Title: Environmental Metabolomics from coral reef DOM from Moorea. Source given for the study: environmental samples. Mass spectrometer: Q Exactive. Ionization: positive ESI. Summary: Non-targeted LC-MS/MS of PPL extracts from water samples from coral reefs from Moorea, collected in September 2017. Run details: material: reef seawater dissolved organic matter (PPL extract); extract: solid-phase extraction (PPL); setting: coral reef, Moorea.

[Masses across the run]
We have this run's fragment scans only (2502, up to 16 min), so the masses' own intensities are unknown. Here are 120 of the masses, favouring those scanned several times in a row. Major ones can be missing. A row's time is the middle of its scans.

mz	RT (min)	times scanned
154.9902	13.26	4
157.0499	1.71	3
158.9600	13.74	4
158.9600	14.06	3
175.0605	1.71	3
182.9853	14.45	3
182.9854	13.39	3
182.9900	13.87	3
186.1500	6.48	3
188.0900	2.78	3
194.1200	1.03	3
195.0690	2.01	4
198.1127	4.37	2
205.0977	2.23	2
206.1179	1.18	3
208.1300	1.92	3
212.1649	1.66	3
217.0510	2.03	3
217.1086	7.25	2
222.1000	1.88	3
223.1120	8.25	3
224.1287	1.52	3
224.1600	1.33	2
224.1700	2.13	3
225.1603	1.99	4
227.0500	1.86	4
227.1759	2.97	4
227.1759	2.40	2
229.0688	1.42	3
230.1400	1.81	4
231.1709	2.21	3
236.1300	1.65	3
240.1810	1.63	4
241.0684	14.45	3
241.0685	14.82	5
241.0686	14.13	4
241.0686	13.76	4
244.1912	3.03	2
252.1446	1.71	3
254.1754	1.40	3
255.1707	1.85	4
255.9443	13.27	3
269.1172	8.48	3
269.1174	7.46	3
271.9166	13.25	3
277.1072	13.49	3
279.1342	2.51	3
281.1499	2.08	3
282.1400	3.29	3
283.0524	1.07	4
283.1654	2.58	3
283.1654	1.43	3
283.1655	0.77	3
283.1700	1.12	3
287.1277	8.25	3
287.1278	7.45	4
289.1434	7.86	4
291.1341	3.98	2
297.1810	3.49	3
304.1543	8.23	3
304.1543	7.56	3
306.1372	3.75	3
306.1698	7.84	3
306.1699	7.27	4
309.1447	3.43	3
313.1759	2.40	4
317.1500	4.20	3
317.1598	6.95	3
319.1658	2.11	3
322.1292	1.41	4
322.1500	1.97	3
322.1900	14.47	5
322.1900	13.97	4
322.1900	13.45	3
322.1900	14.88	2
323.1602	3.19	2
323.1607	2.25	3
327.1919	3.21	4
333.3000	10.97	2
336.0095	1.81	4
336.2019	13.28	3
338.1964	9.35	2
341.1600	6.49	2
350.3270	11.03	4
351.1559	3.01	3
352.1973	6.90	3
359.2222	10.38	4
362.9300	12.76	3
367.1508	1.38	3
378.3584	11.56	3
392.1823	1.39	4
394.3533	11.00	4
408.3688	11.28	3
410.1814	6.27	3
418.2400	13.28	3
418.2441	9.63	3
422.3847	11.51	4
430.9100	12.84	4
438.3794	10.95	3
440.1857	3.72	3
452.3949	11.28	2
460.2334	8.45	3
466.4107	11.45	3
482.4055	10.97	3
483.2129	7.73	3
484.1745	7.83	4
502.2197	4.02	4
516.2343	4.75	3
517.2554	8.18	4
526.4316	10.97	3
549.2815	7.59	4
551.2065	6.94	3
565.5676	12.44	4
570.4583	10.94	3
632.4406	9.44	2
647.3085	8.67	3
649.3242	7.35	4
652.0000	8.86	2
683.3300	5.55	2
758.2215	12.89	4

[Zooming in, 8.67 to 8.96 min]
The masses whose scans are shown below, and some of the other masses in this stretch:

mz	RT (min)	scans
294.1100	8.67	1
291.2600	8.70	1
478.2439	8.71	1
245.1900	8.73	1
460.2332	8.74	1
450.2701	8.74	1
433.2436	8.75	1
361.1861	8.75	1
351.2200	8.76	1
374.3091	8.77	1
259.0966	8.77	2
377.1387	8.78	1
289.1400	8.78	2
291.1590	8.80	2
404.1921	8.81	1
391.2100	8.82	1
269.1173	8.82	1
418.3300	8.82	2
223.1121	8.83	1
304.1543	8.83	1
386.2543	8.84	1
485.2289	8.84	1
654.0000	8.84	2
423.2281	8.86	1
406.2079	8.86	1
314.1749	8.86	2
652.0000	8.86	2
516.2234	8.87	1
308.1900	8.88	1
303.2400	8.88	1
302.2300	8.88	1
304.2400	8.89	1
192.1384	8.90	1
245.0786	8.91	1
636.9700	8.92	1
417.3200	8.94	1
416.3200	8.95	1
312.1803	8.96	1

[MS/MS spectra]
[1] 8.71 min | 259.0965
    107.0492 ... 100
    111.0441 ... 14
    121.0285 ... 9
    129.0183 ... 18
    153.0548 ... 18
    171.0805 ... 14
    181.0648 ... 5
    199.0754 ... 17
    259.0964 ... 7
Ion formula C15H15O4+; adduct and structure open. Estimated probability 1.00.
Peaks:
- m/z 107.0492 C7H7O+ (C8H8O3 lost)
- m/z 111.0441 C6H7O2+ (C9H8O2 lost)
- m/z 121.0285 C7H5O2+ (C8H10O2 lost)
- m/z 129.0183 C5H5O4+ (C10H10 lost)
- m/z 153.0548 C8H9O3+ (C7H6O lost)
- m/z 171.0805 C12H11O+ (C3H4O3 lost)
- m/z 181.0648 C13H9O+ (C2H6O3 lost)
- m/z 199.0754 C13H11O2+ (C2H4O2 lost)
- m/z 259.0964 C15H15O4+ (precursor)

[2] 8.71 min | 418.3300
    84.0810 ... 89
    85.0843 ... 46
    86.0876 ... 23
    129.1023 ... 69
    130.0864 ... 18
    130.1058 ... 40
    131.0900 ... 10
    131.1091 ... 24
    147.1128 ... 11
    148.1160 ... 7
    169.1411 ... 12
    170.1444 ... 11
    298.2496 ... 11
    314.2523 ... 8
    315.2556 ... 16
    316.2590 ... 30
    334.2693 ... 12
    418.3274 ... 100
By mass alone: 147.1128 C6H15N2O2+, 130.0864 C6H12NO2+, 129.1023 C6H13N2O+, 84.0810 C5H10N+. Commonly read as 84.0810 (lysine or pipecolate immonium), though other structures fit.

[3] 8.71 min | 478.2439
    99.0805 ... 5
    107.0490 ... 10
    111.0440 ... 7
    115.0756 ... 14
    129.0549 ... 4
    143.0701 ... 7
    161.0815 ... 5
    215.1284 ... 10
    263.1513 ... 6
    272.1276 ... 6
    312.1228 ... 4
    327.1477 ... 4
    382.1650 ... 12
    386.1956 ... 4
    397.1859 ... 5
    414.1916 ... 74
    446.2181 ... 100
C25H36NO8+; most likely C25H35NO8 as [M+H]+. No structure assigned. Estimated probability 0.85.
Peaks:
- m/z 99.0805 C6H11O+
- m/z 107.0490 C7H7O+
- m/z 111.0440 C6H7O2+
- m/z 115.0756 C6H11O2+
- m/z 129.0549 C6H9O3+
- m/z 143.0701 C7H11O3+
- m/z 161.0815 C7H13O4+
- m/z 215.1284 C11H19O4+
- m/z 272.1276 C16H18NO3+
- m/z 382.1650 C22H24NO5+
- m/z 386.1956 C22H28NO5+ (C3H8O3 lost)
- m/z 397.1859 C20H29O8+ (C5H7N lost)
- m/z 414.1916 C23H28NO6+
- m/z 446.2181 C24H32NO7+ (CH4O lost)

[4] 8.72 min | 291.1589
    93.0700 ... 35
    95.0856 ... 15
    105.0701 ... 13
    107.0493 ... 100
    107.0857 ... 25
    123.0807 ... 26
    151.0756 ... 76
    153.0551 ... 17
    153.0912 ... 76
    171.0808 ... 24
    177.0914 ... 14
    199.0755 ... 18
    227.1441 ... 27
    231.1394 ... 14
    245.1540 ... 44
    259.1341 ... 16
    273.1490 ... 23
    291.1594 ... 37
Ion formula C17H23O4+; adduct and structure open. Estimated probability 1.00.
Peaks:
- m/z 93.0700 C7H9+ (C10H14O4 lost)
- m/z 95.0856 C7H11+ (C10H12O4 lost)
- m/z 105.0701 C8H9+ (C9H14O4 lost)
- m/z 107.0493 C7H7O+ (C10H16O3 lost)
- m/z 107.0857 C8H11+ (C9H12O4 lost)
- m/z 123.0807 C8H11O+ (C9H12O3 lost)
- m/z 151.0756 C9H11O2+ (C8H12O2 lost)
- m/z 153.0551 C8H9O3+ (C9H14O lost)
- m/z 153.0912 C9H13O2+ (C8H10O2 lost)
- m/z 171.0808 C12H11O+ (C5H12O3 lost)
- m/z 177.0914 C11H13O2+ (C6H10O2 lost)
- m/z 227.1441 C16H19O+ (CH2O2 + H2O lost)
- m/z 245.1540 C16H21O2+ (CH2O2 lost)
- m/z 259.1341 C16H19O3+ (CH4O lost)
- m/z 273.1490 C17H21O3+ (H2O lost)
- m/z 291.1594 C17H23O4+ (precursor)

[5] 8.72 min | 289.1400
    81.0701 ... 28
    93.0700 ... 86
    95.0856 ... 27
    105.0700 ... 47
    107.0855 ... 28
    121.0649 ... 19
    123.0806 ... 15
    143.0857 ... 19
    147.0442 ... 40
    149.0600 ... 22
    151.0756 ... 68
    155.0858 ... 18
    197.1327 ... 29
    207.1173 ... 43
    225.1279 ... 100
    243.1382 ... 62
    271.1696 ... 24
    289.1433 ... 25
By mass alone: 151.0756 C9H11O2+, 123.0806 C8H11O+, 121.0649 C8H9O+, 107.0855 C8H11+, 105.0700 C8H9+, 95.0856 C7H11+, 93.0700 C7H9+, 81.0701 C6H9+.

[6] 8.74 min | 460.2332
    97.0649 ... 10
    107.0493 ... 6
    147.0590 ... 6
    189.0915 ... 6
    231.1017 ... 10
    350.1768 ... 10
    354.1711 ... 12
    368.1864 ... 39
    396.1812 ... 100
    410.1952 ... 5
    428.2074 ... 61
C25H34NO7+; most likely C25H33NO7 as [M+H]+. No structure assigned. Estimated probability 0.94.
Peaks:
- m/z 97.0649 C6H9O+
- m/z 107.0493 C7H7O+
- m/z 189.0915 C12H13O2+
- m/z 231.1017 C14H15O3+
- m/z 354.1711 C21H24NO4+ (C4H10O3 lost)
- m/z 368.1864 C22H26NO4+ (C3H8O3 lost)
- m/z 396.1812 C23H26NO5+
- m/z 428.2074 C24H30NO6+ (CH4O lost)

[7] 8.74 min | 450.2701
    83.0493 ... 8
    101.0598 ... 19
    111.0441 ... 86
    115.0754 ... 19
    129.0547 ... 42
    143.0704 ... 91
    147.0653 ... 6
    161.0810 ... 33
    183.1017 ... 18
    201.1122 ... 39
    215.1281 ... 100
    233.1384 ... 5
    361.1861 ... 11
C21H40NO9+; most likely C21H36O9 as [M+NH4]+. No structure assigned. Estimated probability 0.98.
Peaks:
- m/z 83.0493 C5H7O+
- m/z 101.0598 C5H9O2+
- m/z 111.0441 C6H7O2+
- m/z 115.0754 C6H11O2+
- m/z 129.0547 C6H9O3+
- m/z 143.0704 C7H11O3+
- m/z 147.0653 C6H11O4+
- m/z 161.0810 C7H13O4+
- m/z 183.1017 C10H15O3+
- m/z 201.1122 C10H17O4+
- m/z 215.1281 C11H19O4+
- m/z 233.1384 C11H21O5+
- m/z 361.1861 C17H29O8+ (C4H11NO lost)

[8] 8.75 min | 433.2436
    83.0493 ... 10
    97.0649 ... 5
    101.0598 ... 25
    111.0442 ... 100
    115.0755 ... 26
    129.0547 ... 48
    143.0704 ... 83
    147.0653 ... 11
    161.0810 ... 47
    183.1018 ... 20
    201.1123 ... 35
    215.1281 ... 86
Elutes with scan 7, and the two masses fit one molecule, C21H36O9, as [M+NH4]+ there and [M+H]+ here. That would make the ion C21H37O9+.
Peaks:
- m/z 83.0493 C5H7O+
- m/z 97.0649 C6H9O+
- m/z 101.0598 C5H9O2+
- m/z 111.0442 C6H7O2+
- m/z 115.0755 C6H11O2+
- m/z 129.0547 C6H9O3+
- m/z 143.0704 C7H11O3+
- m/z 147.0653 C6H11O4+
- m/z 161.0810 C7H13O4+
- m/z 183.1018 C10H15O3+
- m/z 201.1123 C10H17O4+
- m/z 215.1281 C11H19O4+

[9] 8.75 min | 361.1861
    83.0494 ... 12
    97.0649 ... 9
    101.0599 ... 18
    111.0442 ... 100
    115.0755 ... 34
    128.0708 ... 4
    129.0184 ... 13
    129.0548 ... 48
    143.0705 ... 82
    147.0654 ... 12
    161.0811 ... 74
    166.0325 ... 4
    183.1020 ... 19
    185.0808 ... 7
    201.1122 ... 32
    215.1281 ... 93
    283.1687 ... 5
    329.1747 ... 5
C17H29O8+; most likely C17H28O8 as [M+H]+. No structure assigned. Estimated probability 0.96.
Peaks:
- m/z 83.0494 C5H7O+
- m/z 97.0649 C6H9O+
- m/z 101.0599 C5H9O2+
- m/z 111.0442 C6H7O2+
- m/z 115.0755 C6H11O2+
- m/z 129.0184 C5H5O4+
- m/z 129.0548 C6H9O3+
- m/z 143.0705 C7H11O3+
- m/z 147.0654 C6H11O4+
- m/z 161.0811 C7H13O4+
- m/z 183.1020 C10H15O3+ (C7H14O5 lost)
- m/z 185.0808 C9H13O4+ (C8H16O4 lost)
- m/z 201.1122 C10H17O4+ (C7H12O4 lost)
- m/z 215.1281 C11H19O4+ (C6H10O4 lost)

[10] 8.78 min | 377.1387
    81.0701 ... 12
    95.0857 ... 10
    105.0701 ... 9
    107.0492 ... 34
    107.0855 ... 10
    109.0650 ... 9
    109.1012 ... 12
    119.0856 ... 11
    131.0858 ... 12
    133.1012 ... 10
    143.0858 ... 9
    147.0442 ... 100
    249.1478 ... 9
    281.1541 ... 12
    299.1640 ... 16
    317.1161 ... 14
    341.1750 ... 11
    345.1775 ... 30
Tentative formulas, best first: C23H21O5+, score 0.64. If C23H21O5+: fragments: 147.0442 C9H7O2+, 143.0858 C11H11+, 133.1012 C10H13+, 131.0858 C10H11+, 119.0856 C9H11+, 109.1012 C8H13+, 109.0650 C7H9O+, 107.0855 C8H11+, 107.0492 C7H7O+, 105.0701 C8H9+, 95.0857 C7H11+, 81.0701 C6H9+.

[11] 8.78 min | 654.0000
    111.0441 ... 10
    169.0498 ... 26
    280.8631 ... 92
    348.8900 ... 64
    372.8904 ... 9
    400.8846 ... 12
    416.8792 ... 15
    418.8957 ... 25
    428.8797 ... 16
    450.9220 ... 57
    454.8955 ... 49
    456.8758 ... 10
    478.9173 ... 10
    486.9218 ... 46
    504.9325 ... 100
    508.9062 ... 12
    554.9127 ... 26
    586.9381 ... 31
Reads as inorganic or metal-containing ion. Estimated probability 0.80.

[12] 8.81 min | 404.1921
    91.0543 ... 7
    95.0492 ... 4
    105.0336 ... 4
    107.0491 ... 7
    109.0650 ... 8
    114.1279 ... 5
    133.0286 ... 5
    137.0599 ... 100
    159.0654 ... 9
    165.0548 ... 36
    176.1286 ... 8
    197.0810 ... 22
Tentative composition C18H30NO9+. Estimated probability 0.56.
Peaks:
- m/z 91.0543 C7H7+
- m/z 95.0492 C6H7O+
- m/z 105.0336 C7H5O+
- m/z 107.0491 C7H7O+
- m/z 109.0650 C7H9O+
- m/z 133.0286 C8H5O2+
- m/z 137.0599 C8H9O2+
- m/z 159.0654 C7H11O4+
- m/z 165.0548 C9H9O3+
- m/z 176.1286 C8H18NO3+
- m/z 197.0810 C10H13O4+

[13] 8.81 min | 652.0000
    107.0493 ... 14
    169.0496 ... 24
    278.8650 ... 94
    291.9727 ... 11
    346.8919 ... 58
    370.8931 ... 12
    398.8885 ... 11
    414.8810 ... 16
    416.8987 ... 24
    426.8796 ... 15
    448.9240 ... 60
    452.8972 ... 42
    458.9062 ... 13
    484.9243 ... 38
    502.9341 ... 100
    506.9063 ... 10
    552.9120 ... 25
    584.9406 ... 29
Reads as inorganic or metal-containing ion. Estimated probability 0.80.

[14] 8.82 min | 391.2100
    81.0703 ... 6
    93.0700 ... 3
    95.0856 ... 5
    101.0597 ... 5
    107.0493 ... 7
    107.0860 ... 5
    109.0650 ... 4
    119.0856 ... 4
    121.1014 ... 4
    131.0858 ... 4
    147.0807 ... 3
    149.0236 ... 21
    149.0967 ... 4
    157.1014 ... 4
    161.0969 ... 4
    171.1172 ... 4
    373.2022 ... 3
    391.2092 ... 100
Tentative composition C20H32NaO6+. This scan alone may not settle the call. Estimated probability 0.77.
Peaks:
- m/z 81.0703 C6H9+
- m/z 93.0700 C7H9+
- m/z 95.0856 C7H11+
- m/z 101.0597 C5H9O2+
- m/z 107.0493 C7H7O+
- m/z 107.0860 C8H11+
- m/z 109.0650 C7H9O+
- m/z 119.0856 C9H11+
- m/z 121.1014 C9H13+
- m/z 131.0858 C10H11+
- m/z 147.0807 C10H11O+
- m/z 149.0236 C8H5O3+
- m/z 149.0967 C10H13O+
- m/z 157.1014 C12H13+
- m/z 161.0969 C11H13O+
- m/z 171.1172 C13H15+
- m/z 391.2092 C20H32NaO6+ (precursor)

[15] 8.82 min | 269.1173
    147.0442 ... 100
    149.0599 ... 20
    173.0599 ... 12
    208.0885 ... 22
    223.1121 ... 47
Ion formula C17H17O3+; adduct and structure open. Estimated probability 1.00.
Peaks:
- m/z 147.0442 C9H7O2+ (C8H10O lost)
- m/z 149.0599 C9H9O2+ (C8H8O lost)
- m/z 173.0599 C11H9O2+ (C6H8O lost)
- m/z 208.0885 C15H12O+•
- m/z 223.1121 C16H15O+ (CH2O2 lost)

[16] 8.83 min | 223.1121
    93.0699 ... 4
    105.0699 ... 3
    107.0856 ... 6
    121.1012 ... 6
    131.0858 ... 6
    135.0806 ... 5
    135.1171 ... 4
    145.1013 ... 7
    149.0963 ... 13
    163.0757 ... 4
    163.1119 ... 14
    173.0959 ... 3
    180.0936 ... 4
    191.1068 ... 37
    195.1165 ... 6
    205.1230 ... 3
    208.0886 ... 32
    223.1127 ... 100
Ion formula C16H15O+; adduct and structure open.

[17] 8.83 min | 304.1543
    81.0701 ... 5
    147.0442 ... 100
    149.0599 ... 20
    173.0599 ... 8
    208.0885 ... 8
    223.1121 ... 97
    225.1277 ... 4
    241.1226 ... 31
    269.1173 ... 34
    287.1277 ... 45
C17H22NO4+; most likely C17H18O4 as [M+NH4]+. No structure assigned. Estimated probability 0.96.
Peaks:
- m/z 81.0701 C6H9+
- m/z 147.0442 C9H7O2+ (C8H15NO2 lost)
- m/z 149.0599 C9H9O2+ (C8H13NO2 lost)
- m/z 173.0599 C11H9O2+ (C6H13NO2 lost)
- m/z 223.1121 C16H15O+
- m/z 225.1277 C16H17O+ (CH5NO3 lost)
- m/z 241.1226 C16H17O2+ (CH5NO2 lost)
- m/z 269.1173 C17H17O3+ (H2O + NH3 lost)
- m/z 287.1277 C17H19O4+ (NH3 lost)

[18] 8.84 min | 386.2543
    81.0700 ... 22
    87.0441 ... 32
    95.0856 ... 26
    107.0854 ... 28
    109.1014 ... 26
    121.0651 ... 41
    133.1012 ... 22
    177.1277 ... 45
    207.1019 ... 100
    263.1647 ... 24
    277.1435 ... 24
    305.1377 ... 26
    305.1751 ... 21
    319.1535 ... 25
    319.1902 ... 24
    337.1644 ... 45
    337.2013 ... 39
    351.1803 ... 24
C20H36NO6+; most likely C20H32O6 as [M+NH4]+. No structure assigned. This scan alone may not settle the call. Estimated probability 0.89.
Peaks:
- m/z 81.0700 C6H9+
- m/z 87.0441 C4H7O2+
- m/z 95.0856 C7H11+
- m/z 107.0854 C8H11+
- m/z 109.1014 C8H13+
- m/z 121.0651 C8H9O+
- m/z 133.1012 C10H13+
- m/z 177.1277 C12H17O+
- m/z 207.1019 C12H15O3+
- m/z 305.1751 C18H25O4+
- m/z 319.1902 C19H27O4+
- m/z 337.2013 C19H29O5+

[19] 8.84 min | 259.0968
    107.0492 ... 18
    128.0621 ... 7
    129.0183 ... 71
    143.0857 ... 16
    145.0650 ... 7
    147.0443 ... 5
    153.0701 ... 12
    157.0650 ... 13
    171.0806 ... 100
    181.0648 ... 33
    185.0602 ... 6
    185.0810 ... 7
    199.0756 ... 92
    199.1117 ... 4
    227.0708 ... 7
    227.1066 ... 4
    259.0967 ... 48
Ion formula C15H15O4+; adduct and structure open. Estimated probability 1.00.
Peaks:
- m/z 107.0492 C7H7O+ (C8H8O3 lost)
- m/z 129.0183 C5H5O4+ (C10H10 lost)
- m/z 143.0857 C11H11+ (C4H4O4 lost)
- m/z 145.0650 C10H9O+ (C5H6O3 lost)
- m/z 147.0443 C9H7O2+ (C6H8O2 lost)
- m/z 153.0701 C12H9+ (C3H6O4 lost)
- m/z 157.0650 C11H9O+ (C4H6O3 lost)
- m/z 171.0806 C12H11O+ (C3H4O3 lost)
- m/z 181.0648 C13H9O+ (C2H6O3 lost)
- m/z 185.0602 C12H9O2+ (C3H6O2 lost)
- m/z 199.0756 C13H11O2+ (C2H4O2 lost)
- m/z 227.0708 C14H11O3+ (CH4O lost)
- m/z 259.0967 C15H15O4+ (precursor)

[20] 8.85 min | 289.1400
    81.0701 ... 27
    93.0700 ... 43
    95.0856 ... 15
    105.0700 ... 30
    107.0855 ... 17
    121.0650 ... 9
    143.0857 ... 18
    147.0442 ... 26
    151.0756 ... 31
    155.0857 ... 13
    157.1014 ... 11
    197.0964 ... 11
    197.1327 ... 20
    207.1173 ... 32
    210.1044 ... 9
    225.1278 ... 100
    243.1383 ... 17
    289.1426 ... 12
By mass alone: 151.0756 C9H11O2+, 121.0650 C8H9O+, 107.0855 C8H11+, 105.0700 C8H9+, 95.0856 C7H11+, 93.0700 C7H9+, 81.0701 C6H9+.

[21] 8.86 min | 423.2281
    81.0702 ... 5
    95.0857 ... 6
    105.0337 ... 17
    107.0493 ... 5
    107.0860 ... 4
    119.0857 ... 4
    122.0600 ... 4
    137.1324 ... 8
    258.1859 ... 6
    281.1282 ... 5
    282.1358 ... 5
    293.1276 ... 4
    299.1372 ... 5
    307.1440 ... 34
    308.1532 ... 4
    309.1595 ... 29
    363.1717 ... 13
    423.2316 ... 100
Tentative formulas, best first: C25H31N2O4+, score 0.86. If right, neutral C25H30N2O4, [M+H]+. If C25H31N2O4+: fragment formulas: 363.1717 C22H23N2O3+, 309.1595 C19H21N2O2+, 307.1440 C19H19N2O2+, 281.1282 C17H17N2O2+, 258.1859 C17H24NO+, 137.1324 C10H17+, 122.0600 C7H8NO+, 119.0857 C9H11+, 107.0860 C8H11+, 107.0493 C7H7O+, 105.0337 C7H5O+, 95.0857 C7H11+, 81.0702 C6H9+.

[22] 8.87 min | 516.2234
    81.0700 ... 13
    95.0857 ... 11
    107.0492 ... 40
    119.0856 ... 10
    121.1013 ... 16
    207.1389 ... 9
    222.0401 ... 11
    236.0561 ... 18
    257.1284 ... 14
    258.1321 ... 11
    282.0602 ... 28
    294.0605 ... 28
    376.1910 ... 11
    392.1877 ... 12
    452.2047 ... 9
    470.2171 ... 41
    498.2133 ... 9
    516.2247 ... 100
Tentative composition C27H34NO9+. Estimated probability 0.59.
Peaks:
- m/z 81.0700 C6H9+
- m/z 95.0857 C7H11+
- m/z 107.0492 C7H7O+
- m/z 119.0856 C9H11+
- m/z 121.1013 C9H13+
- m/z 207.1389 C13H19O2+
- m/z 222.0401 C10H8NO5+
- m/z 236.0561 C11H10NO5+
- m/z 282.0602 C12H12NO7+
- m/z 294.0605 C13H12NO7+
- m/z 376.1910 C24H26NO3+ (C3H8O6 lost)
- m/z 452.2047 C23H32O9+•
- m/z 470.2171 C26H32NO7+ (CH2O2 lost)
- m/z 498.2133 C27H32NO8+ (H2O lost)
- m/z 516.2247 C27H34NO9+ (precursor)

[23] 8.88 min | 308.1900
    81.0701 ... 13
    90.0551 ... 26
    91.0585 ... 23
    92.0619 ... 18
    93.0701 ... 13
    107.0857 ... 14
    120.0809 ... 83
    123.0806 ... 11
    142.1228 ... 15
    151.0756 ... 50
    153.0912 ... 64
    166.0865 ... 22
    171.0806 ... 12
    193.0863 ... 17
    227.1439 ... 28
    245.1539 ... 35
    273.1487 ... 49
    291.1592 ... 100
By mass alone: 142.1228 C8H16NO+, 120.0809 C8H10N+, 107.0857 C8H11+, 93.0701 C7H9+, 90.0551 C3H8NO2+, 81.0701 C6H9+. Commonly read as 120.0809 (phenylalanine immonium), though other structures fit.

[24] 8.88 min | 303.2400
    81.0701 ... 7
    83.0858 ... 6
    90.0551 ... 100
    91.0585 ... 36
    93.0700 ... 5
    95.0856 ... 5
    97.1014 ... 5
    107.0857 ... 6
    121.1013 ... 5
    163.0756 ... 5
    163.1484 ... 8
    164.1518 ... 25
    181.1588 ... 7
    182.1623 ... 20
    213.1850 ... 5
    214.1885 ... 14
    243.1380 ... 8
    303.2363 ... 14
By mass alone: 163.1484 C12H19+, 107.0857 C8H11+, 95.0856 C7H11+, 93.0700 C7H9+, 90.0551 C3H8NO2+, 83.0858 C6H11+, 81.0701 C6H9+.

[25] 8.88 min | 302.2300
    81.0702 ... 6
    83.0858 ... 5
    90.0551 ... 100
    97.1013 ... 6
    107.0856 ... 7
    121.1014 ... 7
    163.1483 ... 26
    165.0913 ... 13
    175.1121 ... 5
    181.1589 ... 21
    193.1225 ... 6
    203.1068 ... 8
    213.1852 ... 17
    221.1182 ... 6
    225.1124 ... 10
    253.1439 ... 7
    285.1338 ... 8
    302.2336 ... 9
By mass alone: 97.1013 C7H13+, 90.0551 C3H8NO2+, 83.0858 C6H11+, 81.0702 C6H9+.

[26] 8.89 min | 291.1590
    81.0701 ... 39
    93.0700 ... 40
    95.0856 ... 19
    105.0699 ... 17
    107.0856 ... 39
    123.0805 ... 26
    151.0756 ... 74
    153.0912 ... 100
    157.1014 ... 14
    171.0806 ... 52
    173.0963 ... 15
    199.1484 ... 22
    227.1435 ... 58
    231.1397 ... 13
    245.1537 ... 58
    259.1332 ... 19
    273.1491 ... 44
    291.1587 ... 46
Ion formula C17H23O4+; adduct and structure open. Estimated probability 1.00.
Peaks:
- m/z 81.0701 C6H9+
- m/z 93.0700 C7H9+ (C10H14O4 lost)
- m/z 95.0856 C7H11+ (C10H12O4 lost)
- m/z 105.0699 C8H9+ (C9H14O4 lost)
- m/z 107.0856 C8H11+ (C9H12O4 lost)
- m/z 123.0805 C8H11O+ (C9H12O3 lost)
- m/z 151.0756 C9H11O2+ (C8H12O2 lost)
- m/z 153.0912 C9H13O2+ (C8H10O2 lost)
- m/z 157.1014 C12H13+ (C5H10O4 lost)
- m/z 171.0806 C12H11O+ (C5H12O3 lost)
- m/z 173.0963 C12H13O+ (C5H10O3 lost)
- m/z 199.1484 C15H19+ (C2H4O4 lost)
- m/z 227.1435 C16H19O+ (CH2O2 + H2O lost)
- m/z 245.1537 C16H21O2+ (CH2O2 lost)
- m/z 259.1332 C16H19O3+ (CH4O lost)
- m/z 273.1491 C17H21O3+ (H2O lost)
- m/z 291.1587 C17H23O4+ (precursor)

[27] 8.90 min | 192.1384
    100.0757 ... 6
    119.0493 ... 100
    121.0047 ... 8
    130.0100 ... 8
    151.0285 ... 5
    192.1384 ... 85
Ion formula C12H18NO+; adduct and structure open. Estimated probability 1.00.
Peaks:
- m/z 100.0757 C5H10NO+ (C7H8 lost)
- m/z 119.0493 C8H7O+ (C4H11N lost)
- m/z 192.1384 C12H18NO+ (precursor)

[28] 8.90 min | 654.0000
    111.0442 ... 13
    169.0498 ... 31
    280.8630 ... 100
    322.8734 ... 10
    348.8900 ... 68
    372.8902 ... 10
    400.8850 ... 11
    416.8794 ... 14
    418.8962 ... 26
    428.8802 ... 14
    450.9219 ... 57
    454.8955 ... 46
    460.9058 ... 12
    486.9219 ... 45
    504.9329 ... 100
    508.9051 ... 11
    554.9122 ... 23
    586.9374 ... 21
Reads as inorganic or metal-containing ion. Estimated probability 0.80.

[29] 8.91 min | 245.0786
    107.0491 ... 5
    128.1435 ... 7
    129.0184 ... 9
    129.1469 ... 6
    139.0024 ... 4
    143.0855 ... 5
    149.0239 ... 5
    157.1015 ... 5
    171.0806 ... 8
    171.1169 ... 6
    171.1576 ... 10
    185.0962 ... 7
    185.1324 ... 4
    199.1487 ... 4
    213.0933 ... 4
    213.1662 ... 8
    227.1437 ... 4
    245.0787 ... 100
C12H14NaO4+; most likely C12H14O4 as [M+Na]+. No structure assigned. Estimated probability 0.82.
Peaks:
- m/z 107.0491 C7H7O+ (C5H7NaO3 lost)
- m/z 129.0184 C5H5O4+ (C7H9Na lost)
- m/z 143.0855 C11H11+ (CH3NaO4 lost)
- m/z 149.0239 C8H5O3+ (C4H9NaO lost)
- m/z 171.0806 C12H11O+
- m/z 245.0787 C12H14NaO4+ (precursor)

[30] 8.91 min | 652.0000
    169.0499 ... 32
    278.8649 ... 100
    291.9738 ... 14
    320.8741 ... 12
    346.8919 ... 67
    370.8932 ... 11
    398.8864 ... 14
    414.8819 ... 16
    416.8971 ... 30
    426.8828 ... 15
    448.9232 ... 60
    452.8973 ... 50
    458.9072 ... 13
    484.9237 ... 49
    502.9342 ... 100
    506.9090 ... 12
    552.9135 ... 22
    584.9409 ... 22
Reads as inorganic or metal-containing ion. Estimated probability 0.80.

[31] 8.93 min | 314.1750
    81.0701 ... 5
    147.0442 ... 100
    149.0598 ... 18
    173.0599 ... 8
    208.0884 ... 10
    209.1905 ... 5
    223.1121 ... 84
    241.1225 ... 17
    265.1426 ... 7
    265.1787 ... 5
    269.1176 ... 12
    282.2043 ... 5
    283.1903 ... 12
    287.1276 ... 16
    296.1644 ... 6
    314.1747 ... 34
Ion formula C19H24NO3+; adduct and structure open. Estimated probability 0.99.
Peaks:
- m/z 81.0701 C6H9+
- m/z 147.0442 C9H7O2+ (C10H17NO lost)
- m/z 149.0598 C9H9O2+ (C10H15NO lost)
- m/z 173.0599 C11H9O2+ (C8H15NO lost)
- m/z 223.1121 C16H15O+ (C3H9NO2 lost)
- m/z 241.1225 C16H17O2+ (C3H7NO lost)
- m/z 269.1176 C17H17O3+ (C2H7N lost)
- m/z 296.1644 C19H22NO2+ (H2O lost)
- m/z 314.1747 C19H24NO3+ (precursor)

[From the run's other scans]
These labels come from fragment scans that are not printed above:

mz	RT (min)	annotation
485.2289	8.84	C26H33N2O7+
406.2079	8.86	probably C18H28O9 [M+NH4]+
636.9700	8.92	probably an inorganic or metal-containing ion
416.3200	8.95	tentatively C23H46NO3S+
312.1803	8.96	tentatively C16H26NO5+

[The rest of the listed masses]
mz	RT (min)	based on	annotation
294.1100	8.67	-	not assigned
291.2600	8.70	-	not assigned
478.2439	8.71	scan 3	probably C25H35NO8 [M+H]+
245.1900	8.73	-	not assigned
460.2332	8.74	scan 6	probably C25H33NO7 [M+H]+
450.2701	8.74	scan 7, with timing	probably [M+NH4]+ of the molecule that gives 433.2436 (C21H36O9)
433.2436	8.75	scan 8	probably C21H36O9 [M+H]+
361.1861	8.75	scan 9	probably C17H28O8 [M+H]+
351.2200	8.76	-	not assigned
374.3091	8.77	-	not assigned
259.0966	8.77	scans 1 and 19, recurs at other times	C15H15O4+ (perhaps background, or a peak's tail)
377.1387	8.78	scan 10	not assigned
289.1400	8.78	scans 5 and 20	not assigned
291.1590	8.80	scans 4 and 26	C17H23O4+
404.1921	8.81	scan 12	tentatively C18H30NO9+
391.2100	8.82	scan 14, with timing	probably [M+Na]+ of the molecule that gives 386.2543 (C20H32O6)
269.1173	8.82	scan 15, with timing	probably [M+H-H2O]+ of the molecule that gives 304.1543 (C17H18O4)
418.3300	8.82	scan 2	not assigned
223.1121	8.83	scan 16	probably C16H15O+
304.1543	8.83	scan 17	probably C17H18O4 [M+NH4]+
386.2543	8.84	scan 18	probably C20H32O6 [M+NH4]+
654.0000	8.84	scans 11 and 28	probably an inorganic or metal-containing ion
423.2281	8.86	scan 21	not assigned
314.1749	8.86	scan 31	C19H24NO3+
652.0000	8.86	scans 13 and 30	probably an inorganic or metal-containing ion
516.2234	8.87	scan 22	tentatively C27H34NO9+
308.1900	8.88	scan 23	not assigned
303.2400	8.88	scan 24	not assigned
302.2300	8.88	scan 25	not assigned
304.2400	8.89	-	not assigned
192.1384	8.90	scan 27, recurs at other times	C12H18NO+ (perhaps background, or a peak's tail)
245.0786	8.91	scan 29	probably C12H14O4 [M+Na]+
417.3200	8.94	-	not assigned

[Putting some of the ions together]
- At 8.75 min, 2 masses probably come from one molecule, C21H36O9: 433.2436 [M+H]+ and 450.2701 [M+NH4]+.
- At 8.83 min, 2 masses probably come from one molecule, C17H18O4: 304.1543 [M+NH4]+ and 269.1173 [M+H-H2O]+.
- At 8.84 min, 2 masses probably come from one molecule, C20H32O6: 386.2543 [M+NH4]+ and 391.2100 [M+Na]+.